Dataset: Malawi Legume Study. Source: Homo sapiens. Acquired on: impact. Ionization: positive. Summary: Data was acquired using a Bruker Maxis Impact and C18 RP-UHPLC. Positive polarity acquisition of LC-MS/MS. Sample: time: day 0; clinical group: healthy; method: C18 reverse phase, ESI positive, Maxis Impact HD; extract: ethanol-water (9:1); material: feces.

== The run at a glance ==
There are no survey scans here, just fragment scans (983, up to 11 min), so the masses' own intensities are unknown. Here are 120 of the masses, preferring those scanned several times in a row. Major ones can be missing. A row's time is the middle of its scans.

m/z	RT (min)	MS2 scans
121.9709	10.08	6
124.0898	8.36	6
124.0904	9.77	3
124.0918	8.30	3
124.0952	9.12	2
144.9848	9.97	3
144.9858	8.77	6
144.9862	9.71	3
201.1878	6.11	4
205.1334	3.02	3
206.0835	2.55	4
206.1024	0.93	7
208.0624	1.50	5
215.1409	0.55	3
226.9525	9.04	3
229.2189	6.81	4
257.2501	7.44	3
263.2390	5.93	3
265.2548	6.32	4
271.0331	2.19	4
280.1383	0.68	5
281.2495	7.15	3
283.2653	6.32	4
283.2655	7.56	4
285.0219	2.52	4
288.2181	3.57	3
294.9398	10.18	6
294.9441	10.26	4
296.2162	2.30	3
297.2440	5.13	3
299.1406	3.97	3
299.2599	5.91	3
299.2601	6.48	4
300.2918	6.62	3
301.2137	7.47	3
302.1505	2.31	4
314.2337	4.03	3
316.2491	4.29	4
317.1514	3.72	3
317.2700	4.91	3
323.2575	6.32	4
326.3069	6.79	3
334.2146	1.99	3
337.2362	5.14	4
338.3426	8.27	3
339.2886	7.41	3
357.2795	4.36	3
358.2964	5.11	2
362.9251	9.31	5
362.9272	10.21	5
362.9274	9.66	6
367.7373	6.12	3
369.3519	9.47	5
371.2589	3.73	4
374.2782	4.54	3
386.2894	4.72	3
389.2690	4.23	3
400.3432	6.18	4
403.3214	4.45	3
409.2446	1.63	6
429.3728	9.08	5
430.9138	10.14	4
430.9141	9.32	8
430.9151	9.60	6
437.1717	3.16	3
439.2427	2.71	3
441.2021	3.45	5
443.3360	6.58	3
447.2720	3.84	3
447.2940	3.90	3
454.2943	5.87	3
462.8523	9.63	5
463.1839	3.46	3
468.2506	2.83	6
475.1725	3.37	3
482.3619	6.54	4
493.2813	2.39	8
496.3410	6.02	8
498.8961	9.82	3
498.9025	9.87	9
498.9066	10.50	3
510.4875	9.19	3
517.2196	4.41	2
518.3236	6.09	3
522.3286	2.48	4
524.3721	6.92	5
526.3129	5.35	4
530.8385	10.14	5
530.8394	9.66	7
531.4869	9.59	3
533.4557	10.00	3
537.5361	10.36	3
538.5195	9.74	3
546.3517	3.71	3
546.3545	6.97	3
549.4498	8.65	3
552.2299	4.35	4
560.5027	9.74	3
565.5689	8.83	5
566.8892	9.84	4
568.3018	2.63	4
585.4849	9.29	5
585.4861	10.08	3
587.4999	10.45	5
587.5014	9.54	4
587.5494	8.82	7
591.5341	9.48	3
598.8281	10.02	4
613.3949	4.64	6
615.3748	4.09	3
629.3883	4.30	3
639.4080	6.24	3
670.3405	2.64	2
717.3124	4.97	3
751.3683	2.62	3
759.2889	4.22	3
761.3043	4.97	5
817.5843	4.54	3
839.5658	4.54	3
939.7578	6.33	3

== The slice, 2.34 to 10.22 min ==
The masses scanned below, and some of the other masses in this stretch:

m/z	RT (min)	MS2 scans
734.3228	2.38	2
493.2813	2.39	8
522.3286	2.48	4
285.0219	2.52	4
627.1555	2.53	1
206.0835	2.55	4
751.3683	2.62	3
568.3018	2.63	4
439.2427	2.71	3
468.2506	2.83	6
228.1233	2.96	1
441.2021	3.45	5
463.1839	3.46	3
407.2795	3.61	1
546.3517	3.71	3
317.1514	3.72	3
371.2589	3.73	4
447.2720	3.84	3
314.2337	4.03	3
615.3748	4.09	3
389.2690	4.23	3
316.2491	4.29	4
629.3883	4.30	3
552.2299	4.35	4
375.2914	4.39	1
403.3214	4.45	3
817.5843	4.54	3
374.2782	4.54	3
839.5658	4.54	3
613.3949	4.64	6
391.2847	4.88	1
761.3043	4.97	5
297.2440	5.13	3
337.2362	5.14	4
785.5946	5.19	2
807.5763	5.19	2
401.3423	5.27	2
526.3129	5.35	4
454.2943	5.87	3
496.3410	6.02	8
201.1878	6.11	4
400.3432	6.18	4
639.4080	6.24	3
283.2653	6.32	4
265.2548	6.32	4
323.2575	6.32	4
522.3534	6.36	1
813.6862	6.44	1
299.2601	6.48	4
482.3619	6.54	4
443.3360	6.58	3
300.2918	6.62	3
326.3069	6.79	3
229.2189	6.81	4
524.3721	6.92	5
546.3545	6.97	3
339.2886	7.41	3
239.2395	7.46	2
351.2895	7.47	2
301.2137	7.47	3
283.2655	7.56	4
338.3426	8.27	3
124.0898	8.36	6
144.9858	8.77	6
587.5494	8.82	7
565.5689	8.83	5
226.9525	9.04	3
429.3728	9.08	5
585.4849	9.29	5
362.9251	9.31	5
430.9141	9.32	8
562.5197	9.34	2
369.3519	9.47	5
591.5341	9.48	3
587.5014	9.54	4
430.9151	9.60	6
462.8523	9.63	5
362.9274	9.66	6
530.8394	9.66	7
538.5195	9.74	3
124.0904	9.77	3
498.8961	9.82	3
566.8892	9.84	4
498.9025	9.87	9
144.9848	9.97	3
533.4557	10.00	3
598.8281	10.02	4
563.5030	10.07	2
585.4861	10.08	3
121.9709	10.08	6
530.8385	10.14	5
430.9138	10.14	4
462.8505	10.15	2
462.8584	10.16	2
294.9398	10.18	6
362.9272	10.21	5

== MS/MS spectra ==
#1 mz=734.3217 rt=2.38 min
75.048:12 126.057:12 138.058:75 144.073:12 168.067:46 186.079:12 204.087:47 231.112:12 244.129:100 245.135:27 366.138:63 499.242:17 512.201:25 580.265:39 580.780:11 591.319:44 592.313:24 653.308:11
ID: Formula C36H41F2N9O6 ([M+H]+), rings plus double bonds: 20. No structure assigned.
Peak formulas, by exact mass: 126.057: C3H9FNO3+

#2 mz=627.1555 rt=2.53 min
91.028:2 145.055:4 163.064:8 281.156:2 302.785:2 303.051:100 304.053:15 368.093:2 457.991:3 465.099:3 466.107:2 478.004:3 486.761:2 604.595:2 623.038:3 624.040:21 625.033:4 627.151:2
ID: Composition C27H31O17+; not identified further. Estimated probability 0.99. Class: Flavonoids.
Structure candidates, most likely first: Delphinidin 3,5-diglucoside, OCC1OC(Oc2cc3c(OC4OC(CO)C(O)C(O)C4O)cc(O)cc3[o+]c2-c2cc(O)c(O)c(O)c2)C(O)C(O)C1O as [M]+ 0.17 | q-Gal-glu, O=c1c(OC2OC(CO)C(O)C(O)C2O)c(-c2ccc(O)c(O)c2)oc2cc(OC3OC(CO)C(O)C(O)C3O)cc(O)c12 as [M+H]+ 0.08 | not listed 0.75
Peak formulas, by exact mass: 303.051: C15H11O7+ | 627.151: C27H31O17+ (precursor)

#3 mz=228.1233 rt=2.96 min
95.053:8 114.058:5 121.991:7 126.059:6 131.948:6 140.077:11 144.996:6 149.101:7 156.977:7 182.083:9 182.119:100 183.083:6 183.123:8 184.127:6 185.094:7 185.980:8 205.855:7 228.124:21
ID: Composition C11H18NO4+; not identified further. Estimated probability 0.94. Class: Carboxylic acids and derivatives.
Peak formulas, by exact mass: 182.119: C10H16NO2+ loss of CH2O2 | 228.124: C11H18NO4+ (precursor)

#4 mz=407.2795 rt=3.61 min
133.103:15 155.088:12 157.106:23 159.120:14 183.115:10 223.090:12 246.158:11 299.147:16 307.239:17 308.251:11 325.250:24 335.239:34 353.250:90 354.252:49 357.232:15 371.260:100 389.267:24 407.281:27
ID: Composition C24H39O5+; not identified further. Estimated probability 0.99. Class: Steroids and steroid derivatives.
Peak formulas, by exact mass: 183.115: C14H15+ | 335.239: C24H31O+ | 353.250: C24H33O2+ loss of 3 H2O | 371.260: C24H35O3+ loss of 2 H2O | 389.267: C24H37O4+ loss of H2O | 407.281: C24H39O5+ (precursor)

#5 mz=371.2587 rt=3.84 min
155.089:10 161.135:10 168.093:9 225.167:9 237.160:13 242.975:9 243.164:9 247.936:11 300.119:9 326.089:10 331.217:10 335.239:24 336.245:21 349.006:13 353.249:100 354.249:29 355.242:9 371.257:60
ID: Composition C24H35O3+; not identified further. Estimated probability 0.96.
Peak formulas, by exact mass: 335.239: C24H31O+ loss of 2 H2O | 353.249: C24H33O2+ loss of H2O | 371.257: C24H35O3+ (precursor)

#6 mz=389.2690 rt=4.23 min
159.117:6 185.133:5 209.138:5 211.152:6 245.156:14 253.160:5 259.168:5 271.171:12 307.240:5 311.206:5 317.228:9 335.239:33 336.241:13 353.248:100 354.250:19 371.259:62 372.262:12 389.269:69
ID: Composition C24H37O4+; not identified further. Estimated probability 1.00. Class: Steroids and steroid derivatives.
Peak formulas, by exact mass: 159.117: C12H15+ | 185.133: C14H17+ | 245.156: C16H21O2+ loss of C8H16O2 | 259.168: C17H23O2+ loss of C7H14O2 | 271.171: C18H23O2+ loss of C6H14O2 | 307.240: C23H31+ | 317.228: C24H29+ | 335.239: C24H31O+ loss of 3 H2O | 353.248: C24H33O2+ loss of 2 H2O | 371.259: C24H35O3+ loss of H2O | 389.269: C24H37O4+ (precursor)

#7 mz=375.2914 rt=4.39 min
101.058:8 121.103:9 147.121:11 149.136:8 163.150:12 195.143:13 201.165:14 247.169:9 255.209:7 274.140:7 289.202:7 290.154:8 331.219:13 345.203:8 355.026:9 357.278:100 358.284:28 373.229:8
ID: Composition C24H39O3+; not identified further. Estimated probability 0.97. Class: Steroids and steroid derivatives.
Peak formulas, by exact mass: 201.165: C15H21+ loss of C9H18O3 | 247.169: C16H23O2+ loss of C8H16O | 255.209: C19H27+ loss of C5H12O3 | 357.278: C24H37O2+ loss of H2O

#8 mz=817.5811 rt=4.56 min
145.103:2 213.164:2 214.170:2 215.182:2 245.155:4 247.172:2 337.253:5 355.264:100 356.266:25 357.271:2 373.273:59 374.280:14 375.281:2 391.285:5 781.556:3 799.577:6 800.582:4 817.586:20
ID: Composition C48H81O10+; not identified further. Estimated probability 1.00. Class: Steroids and steroid derivatives.
Peak formulas, by exact mass: 245.155: C16H21O2+ | 337.253: C24H33O+ | 355.264: C24H35O2+ | 373.273: C24H37O3+ | 391.285: C24H39O4+ | 799.577: C48H79O9+ loss of H2O | 817.586: C48H81O10+ (precursor)

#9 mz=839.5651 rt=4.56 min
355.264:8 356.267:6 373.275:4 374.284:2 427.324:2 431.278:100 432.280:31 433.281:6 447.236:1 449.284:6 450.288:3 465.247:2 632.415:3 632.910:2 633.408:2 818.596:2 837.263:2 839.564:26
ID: Composition C48H80NaO10+; not identified further. Estimated probability 1.00. Class: Steroids and steroid derivatives.
Peak formulas, by exact mass: 373.275: C24H37O3+ | 839.564: C48H80NaO10+ (precursor)

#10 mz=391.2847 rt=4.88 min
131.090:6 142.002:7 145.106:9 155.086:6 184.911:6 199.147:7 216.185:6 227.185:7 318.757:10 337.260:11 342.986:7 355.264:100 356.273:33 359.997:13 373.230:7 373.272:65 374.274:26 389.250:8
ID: Composition C24H39O4+; not identified further. Estimated probability 1.00. Class: Steroids and steroid derivatives.
Peak formulas, by exact mass: 155.086: C12H11+ | 199.147: C15H19+ loss of C9H20O4 | 355.264: C24H35O2+ loss of 2 H2O | 373.272: C24H37O3+ loss of H2O

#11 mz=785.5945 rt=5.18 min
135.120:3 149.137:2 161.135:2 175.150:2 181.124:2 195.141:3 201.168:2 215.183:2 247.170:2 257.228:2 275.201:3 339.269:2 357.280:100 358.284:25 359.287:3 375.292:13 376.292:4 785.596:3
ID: Composition C48H81O8+; not identified further. Estimated probability 1.00. Class: Steroids and steroid derivatives.
Peak formulas, by exact mass: 357.280: C24H37O2+ | 375.292: C24H39O3+ | 785.596: C48H81O8+ (precursor)

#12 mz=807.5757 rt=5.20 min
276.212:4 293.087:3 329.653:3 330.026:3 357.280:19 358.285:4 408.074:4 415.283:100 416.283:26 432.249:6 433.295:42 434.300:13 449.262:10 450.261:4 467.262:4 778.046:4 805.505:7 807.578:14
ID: Composition C48H80NaO8+; not identified further. Estimated probability 0.97. Class: Steroids and steroid derivatives.
Peak formulas, by exact mass: 357.280: C24H37O2+ | 807.578: C48H80NaO8+ (precursor)

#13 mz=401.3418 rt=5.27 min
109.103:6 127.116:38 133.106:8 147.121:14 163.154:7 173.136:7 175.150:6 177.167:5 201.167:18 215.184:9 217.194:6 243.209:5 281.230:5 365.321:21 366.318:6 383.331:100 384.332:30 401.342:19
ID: Composition C27H45O2+; not identified further. Estimated probability 1.00.
Structure candidates for C27H44O2 [M+H]+, most likely first: alfacalcidol, C=C1C(=CC=C2CCCC3(C)C2CCC3C(C)CCCC(C)C)CC(O)CC1O 0.25 | 25-epoxycholesterol, CC(CCC1OC1(C)C)C1CCC2C3CC=C4CC(O)CCC4(C)C3CCC12C 0.12 | 3beta-hydroxy-5-cholesten-26-al, CC(C=O)CCCC(C)C1CCC2C3CC=C4CC(O)CCC4(C)C3CCC12C 0.10 | not listed 0.53
Peak formulas, by exact mass: 217.194: C16H25+ loss of C11H20O2 | 243.209: C18H27+ loss of C9H18O2 | 365.321: C27H41+ loss of 2 H2O | 383.331: C27H43O+ loss of H2O | 401.342: C27H45O2+ (precursor)

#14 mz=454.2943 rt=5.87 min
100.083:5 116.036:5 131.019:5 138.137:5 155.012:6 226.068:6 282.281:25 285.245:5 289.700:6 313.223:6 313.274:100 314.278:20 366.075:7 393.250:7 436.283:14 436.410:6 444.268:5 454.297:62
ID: Fragments are those of a lysophosphatidylethanolamine. Mass fits LPE 16:0, C21H44NO7P, as [M+H]+. The spectrum gives chain length, not branching or attachment site.
Peak formulas, by exact mass: 282.281: C18H36NO+ loss of C3H9O6P | 313.274: C19H37O3+ loss of C2H8NO4P | 436.283: C21H43NO6P+ loss of H2O | 454.297: C21H45NO7P+ (precursor)

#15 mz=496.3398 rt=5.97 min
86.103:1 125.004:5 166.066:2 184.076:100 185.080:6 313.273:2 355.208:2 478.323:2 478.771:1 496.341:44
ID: Composition C24H51NO7P+; not identified further. Estimated probability 0.99. Class: Glycerophospholipids.
Peak formulas, by exact mass: 184.076: C12H10NO+ | 496.341: C24H51NO7P+ (precursor)

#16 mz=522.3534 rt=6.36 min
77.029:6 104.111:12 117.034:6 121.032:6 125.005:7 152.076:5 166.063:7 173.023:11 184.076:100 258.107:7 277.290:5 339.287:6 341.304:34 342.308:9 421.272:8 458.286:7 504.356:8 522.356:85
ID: Composition C26H53NO7P+; not identified further. Estimated probability 0.93. Class: Glycerophospholipids.
Peak formulas, by exact mass: 117.034: C8H5O+ | 166.063: C5H13NO3P+ | 184.076: C12H10NO+ | 277.290: C20H37+ | 339.287: C21H39O3+ loss of C5H14NO4P | 341.304: C21H41O3+ loss of C5H12NO4P | 421.272: C21H42O6P+ loss of C5H11NO | 522.356: C26H53NO7P+ (precursor)

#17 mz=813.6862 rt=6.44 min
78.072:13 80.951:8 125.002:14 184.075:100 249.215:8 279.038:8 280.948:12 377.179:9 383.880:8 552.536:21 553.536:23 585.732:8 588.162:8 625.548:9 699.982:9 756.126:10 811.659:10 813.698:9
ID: sphingomyelin; SM 42:2;O2; C47H93N2O6P; [M+H]+.
Peak formulas, by exact mass: 184.075: C12H10NO+ | 552.536: C35H70NO3+

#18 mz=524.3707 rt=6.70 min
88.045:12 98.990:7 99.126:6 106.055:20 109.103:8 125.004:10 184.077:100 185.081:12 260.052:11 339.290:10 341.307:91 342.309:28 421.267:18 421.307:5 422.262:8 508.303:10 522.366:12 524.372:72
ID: Composition C26H55NO7P+; not identified further. Estimated probability 0.97. Class: Glycerophospholipids.
Peak formulas, by exact mass: 184.077: C12H10NO+ | 339.290: C21H39O3+ | 341.307: C21H41O3+ loss of C5H14NO4P | 421.307: C22H46O5P+ loss of C4H9NO2

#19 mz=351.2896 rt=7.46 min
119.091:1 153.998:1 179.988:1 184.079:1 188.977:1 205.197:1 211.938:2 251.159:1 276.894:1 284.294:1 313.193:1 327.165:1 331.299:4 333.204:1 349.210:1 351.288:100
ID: Composition C20H40NaO3+; not identified further. This ion alone may not settle the call.

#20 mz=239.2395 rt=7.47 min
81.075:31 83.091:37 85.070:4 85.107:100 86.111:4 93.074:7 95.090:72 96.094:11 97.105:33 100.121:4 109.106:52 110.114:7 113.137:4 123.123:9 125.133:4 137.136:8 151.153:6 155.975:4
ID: Tentative composition C16H31O+. Some main peaks are unassigned, so the spectrum may be mixed.

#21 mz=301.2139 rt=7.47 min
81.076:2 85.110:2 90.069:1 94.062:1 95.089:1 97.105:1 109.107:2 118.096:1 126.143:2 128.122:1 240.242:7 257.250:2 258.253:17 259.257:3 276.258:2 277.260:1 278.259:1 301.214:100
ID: Tentative composition C20H29O2+. A better scan would help confirm this.

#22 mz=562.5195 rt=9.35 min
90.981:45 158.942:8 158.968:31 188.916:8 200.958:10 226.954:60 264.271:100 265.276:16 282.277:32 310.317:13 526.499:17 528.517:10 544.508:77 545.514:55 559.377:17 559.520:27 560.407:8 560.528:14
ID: The fragments point to ceramide: Cer 18:1;O2/18:2, C36H67NO3, [M+H]+.
Peak formulas, by exact mass: 526.499: C36H64NO+ loss of 2 H2O | 544.508: C36H66NO2+ loss of H2O

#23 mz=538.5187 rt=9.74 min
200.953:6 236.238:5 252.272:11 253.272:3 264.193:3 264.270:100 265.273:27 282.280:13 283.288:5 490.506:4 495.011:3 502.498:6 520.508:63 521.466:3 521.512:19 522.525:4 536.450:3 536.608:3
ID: Fragments are those of a ceramide. Mass fits Cer 18:1;O2/16:0, C34H67NO3, as [M+H]+.
Peak formulas, by exact mass: 236.238: C16H30N+ | 264.270: C18H34N+ | 282.280: C18H36NO+ | 502.498: C34H64NO+ loss of 2 H2O | 520.508: C34H66NO2+ loss of H2O

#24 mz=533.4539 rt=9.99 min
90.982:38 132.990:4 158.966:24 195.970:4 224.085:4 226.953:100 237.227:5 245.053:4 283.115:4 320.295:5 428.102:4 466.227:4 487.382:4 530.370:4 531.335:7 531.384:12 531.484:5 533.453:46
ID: Composition C32H62NaO4+; not identified further. This ion alone may not settle the call. Some main peaks are unassigned, so the spectrum may be mixed.

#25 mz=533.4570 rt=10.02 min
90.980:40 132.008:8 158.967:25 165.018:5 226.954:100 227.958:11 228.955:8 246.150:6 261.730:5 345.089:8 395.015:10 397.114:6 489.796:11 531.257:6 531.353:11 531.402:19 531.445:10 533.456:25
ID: Tentative composition C32H62NaO4+. This ion alone may not settle the call. Some main peaks are unassigned, so the spectrum may be mixed.

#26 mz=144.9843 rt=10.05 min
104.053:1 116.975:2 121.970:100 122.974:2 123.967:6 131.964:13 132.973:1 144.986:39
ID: Tentative composition C5H2N2NaS+. A better scan would help confirm this. Some main peaks are unassigned, so the spectrum may be mixed.

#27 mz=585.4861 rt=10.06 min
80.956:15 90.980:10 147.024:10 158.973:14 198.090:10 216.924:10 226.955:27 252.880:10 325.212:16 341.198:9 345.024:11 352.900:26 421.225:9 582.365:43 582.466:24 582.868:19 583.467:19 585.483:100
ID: Tentative composition C36H66NaO4+. A better scan would help confirm this. Some main peaks are unassigned, so the spectrum may be mixed.

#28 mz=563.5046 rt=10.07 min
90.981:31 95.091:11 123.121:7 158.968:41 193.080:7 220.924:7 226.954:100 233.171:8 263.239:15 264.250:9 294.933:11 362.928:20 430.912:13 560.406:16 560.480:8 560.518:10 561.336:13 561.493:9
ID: Tentative composition C36H67O4+. A better scan would help confirm this. Some main peaks are unassigned, so the spectrum may be mixed.

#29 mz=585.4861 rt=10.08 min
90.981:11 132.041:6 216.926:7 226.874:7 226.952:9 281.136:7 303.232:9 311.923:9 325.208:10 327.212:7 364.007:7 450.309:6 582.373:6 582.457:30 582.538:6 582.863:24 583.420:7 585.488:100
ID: Composition C36H66NaO4+; not identified further. A better scan would help confirm this.

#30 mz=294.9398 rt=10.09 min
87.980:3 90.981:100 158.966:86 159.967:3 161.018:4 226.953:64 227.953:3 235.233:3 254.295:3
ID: Likely salt cluster ion. Estimated probability 0.97.

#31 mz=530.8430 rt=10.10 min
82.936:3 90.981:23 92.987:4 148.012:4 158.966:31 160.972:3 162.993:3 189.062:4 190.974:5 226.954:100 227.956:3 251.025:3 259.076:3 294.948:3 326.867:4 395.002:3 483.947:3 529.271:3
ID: Likely inorganic or metal-containing ion. Estimated probability 0.80.

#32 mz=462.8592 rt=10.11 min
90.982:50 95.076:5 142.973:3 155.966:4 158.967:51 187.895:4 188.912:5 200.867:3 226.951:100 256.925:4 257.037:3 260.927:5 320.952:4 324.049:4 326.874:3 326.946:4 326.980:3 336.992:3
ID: Likely inorganic or metal-containing ion. Estimated probability 0.80.

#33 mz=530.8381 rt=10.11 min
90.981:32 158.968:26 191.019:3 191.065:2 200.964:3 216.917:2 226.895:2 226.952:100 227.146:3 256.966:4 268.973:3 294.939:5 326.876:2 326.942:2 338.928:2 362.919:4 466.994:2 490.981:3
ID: Likely inorganic or metal-containing ion. Estimated probability 0.80.

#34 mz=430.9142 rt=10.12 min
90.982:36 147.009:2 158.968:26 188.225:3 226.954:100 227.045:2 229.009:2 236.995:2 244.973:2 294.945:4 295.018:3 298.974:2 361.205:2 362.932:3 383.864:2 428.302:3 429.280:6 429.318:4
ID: Likely salt cluster ion. Estimated probability 0.80.

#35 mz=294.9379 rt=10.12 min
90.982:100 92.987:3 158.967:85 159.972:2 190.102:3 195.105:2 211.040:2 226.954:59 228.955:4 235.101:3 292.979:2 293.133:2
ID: Likely salt cluster ion. Estimated probability 0.80.

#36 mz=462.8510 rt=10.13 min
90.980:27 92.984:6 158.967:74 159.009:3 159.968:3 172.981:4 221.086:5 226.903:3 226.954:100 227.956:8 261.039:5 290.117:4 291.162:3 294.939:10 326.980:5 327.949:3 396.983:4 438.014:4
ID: Likely inorganic or metal-containing ion. Estimated probability 0.80.

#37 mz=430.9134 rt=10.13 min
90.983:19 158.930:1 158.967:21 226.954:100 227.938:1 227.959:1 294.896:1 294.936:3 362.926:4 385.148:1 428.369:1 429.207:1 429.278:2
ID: Likely salt cluster ion. Estimated probability 0.80.

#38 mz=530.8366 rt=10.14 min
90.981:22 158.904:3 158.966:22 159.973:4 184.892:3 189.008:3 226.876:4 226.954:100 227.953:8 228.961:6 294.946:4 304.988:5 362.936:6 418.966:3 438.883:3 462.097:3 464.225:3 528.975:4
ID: Likely inorganic or metal-containing ion. Estimated probability 0.80.

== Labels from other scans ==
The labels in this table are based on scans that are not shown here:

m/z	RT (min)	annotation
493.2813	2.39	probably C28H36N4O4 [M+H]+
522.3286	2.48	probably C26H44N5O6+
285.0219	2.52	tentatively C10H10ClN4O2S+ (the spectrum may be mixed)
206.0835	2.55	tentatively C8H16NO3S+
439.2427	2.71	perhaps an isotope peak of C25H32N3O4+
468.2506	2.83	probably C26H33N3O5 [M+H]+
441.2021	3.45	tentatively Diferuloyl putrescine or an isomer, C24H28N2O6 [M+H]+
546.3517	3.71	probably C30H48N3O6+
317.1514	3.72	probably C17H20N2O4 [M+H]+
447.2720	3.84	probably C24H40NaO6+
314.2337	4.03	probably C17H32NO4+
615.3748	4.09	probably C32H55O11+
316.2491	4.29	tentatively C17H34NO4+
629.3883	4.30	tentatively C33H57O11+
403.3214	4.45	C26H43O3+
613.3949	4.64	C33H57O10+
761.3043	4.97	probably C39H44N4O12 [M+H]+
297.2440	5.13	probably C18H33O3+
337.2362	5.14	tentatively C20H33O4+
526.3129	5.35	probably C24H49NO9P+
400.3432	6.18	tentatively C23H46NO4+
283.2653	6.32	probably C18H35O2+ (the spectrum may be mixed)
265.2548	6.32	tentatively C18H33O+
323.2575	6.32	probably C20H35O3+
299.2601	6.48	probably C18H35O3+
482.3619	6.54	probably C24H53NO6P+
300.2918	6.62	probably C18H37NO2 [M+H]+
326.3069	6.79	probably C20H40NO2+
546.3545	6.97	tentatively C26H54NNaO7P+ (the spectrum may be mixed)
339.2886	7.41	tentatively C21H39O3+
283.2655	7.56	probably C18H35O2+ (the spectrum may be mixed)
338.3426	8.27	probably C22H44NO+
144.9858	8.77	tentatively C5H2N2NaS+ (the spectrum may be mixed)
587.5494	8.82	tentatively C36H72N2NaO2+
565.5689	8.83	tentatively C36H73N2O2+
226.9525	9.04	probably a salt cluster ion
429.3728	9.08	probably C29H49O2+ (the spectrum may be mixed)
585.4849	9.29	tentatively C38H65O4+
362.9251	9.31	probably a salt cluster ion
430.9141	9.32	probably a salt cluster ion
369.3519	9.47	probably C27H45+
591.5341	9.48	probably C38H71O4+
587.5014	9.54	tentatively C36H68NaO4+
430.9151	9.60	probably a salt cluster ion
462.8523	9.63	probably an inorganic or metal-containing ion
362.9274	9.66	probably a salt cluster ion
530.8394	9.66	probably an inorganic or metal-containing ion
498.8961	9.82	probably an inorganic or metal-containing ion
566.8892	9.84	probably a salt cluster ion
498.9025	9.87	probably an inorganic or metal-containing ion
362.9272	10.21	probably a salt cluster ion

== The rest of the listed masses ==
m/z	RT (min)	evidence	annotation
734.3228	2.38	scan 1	probably C36H41F2N9O6 [M+H]+
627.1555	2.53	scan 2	C27H31O17+
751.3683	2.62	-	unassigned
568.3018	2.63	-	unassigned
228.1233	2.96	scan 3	C11H18NO4+
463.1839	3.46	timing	probably [M+Na]+ of the molecule that gives 441.2021 (tentatively Diferuloyl putrescine or an isomer)
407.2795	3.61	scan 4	C24H39O5+
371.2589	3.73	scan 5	C24H35O3+
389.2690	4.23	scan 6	C24H37O4+
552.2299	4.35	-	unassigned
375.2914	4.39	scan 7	C24H39O3+
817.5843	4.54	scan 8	C48H81O10+
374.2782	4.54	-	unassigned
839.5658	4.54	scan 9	C48H80NaO10+
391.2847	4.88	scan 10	C24H39O4+
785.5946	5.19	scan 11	C48H81O8+
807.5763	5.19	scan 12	C48H80NaO8+
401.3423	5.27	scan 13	C27H45O2+
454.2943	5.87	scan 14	LPE 16:0, C21H44NO7P [M+H]+
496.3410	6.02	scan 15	C24H51NO7P+
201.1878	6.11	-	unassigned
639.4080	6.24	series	likely an ethoxylated polymer, one of a series with steps of C2H4O
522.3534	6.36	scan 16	C26H53NO7P+
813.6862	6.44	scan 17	SM 42:2;O2, C47H93N2O6P [M+H]+
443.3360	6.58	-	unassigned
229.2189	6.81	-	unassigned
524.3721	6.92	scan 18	C26H55NO7P+
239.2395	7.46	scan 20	tentatively C16H31O+ (the spectrum may be mixed)
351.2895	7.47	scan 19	probably C20H40NaO3+
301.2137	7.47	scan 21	tentatively C20H29O2+
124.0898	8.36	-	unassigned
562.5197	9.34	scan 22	Cer 18:1;O2/18:2, C36H67NO3 [M+H]+
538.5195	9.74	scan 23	Cer 18:1;O2/16:0, C34H67NO3 [M+H]+
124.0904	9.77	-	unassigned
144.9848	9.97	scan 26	tentatively C5H2N2NaS+ (the spectrum may be mixed)
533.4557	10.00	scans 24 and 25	probably C32H62NaO4+ (the spectrum may be mixed)
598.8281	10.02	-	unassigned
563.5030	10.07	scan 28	tentatively C36H67O4+ (the spectrum may be mixed)
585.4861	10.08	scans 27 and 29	tentatively C36H66NaO4+ (the spectrum may be mixed)
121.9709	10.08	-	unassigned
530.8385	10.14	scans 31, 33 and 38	probably an inorganic or metal-containing ion
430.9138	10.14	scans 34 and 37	probably a salt cluster ion
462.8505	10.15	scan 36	probably an inorganic or metal-containing ion
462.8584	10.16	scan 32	probably an inorganic or metal-containing ion
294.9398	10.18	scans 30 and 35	probably a salt cluster ion

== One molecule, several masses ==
- At 3.45 min, 2 masses probably come from one molecule, tentatively Diferuloyl putrescine or an isomer (C24H28N2O6): 441.2021 [M+H]+ and 463.1839 [M+Na]+.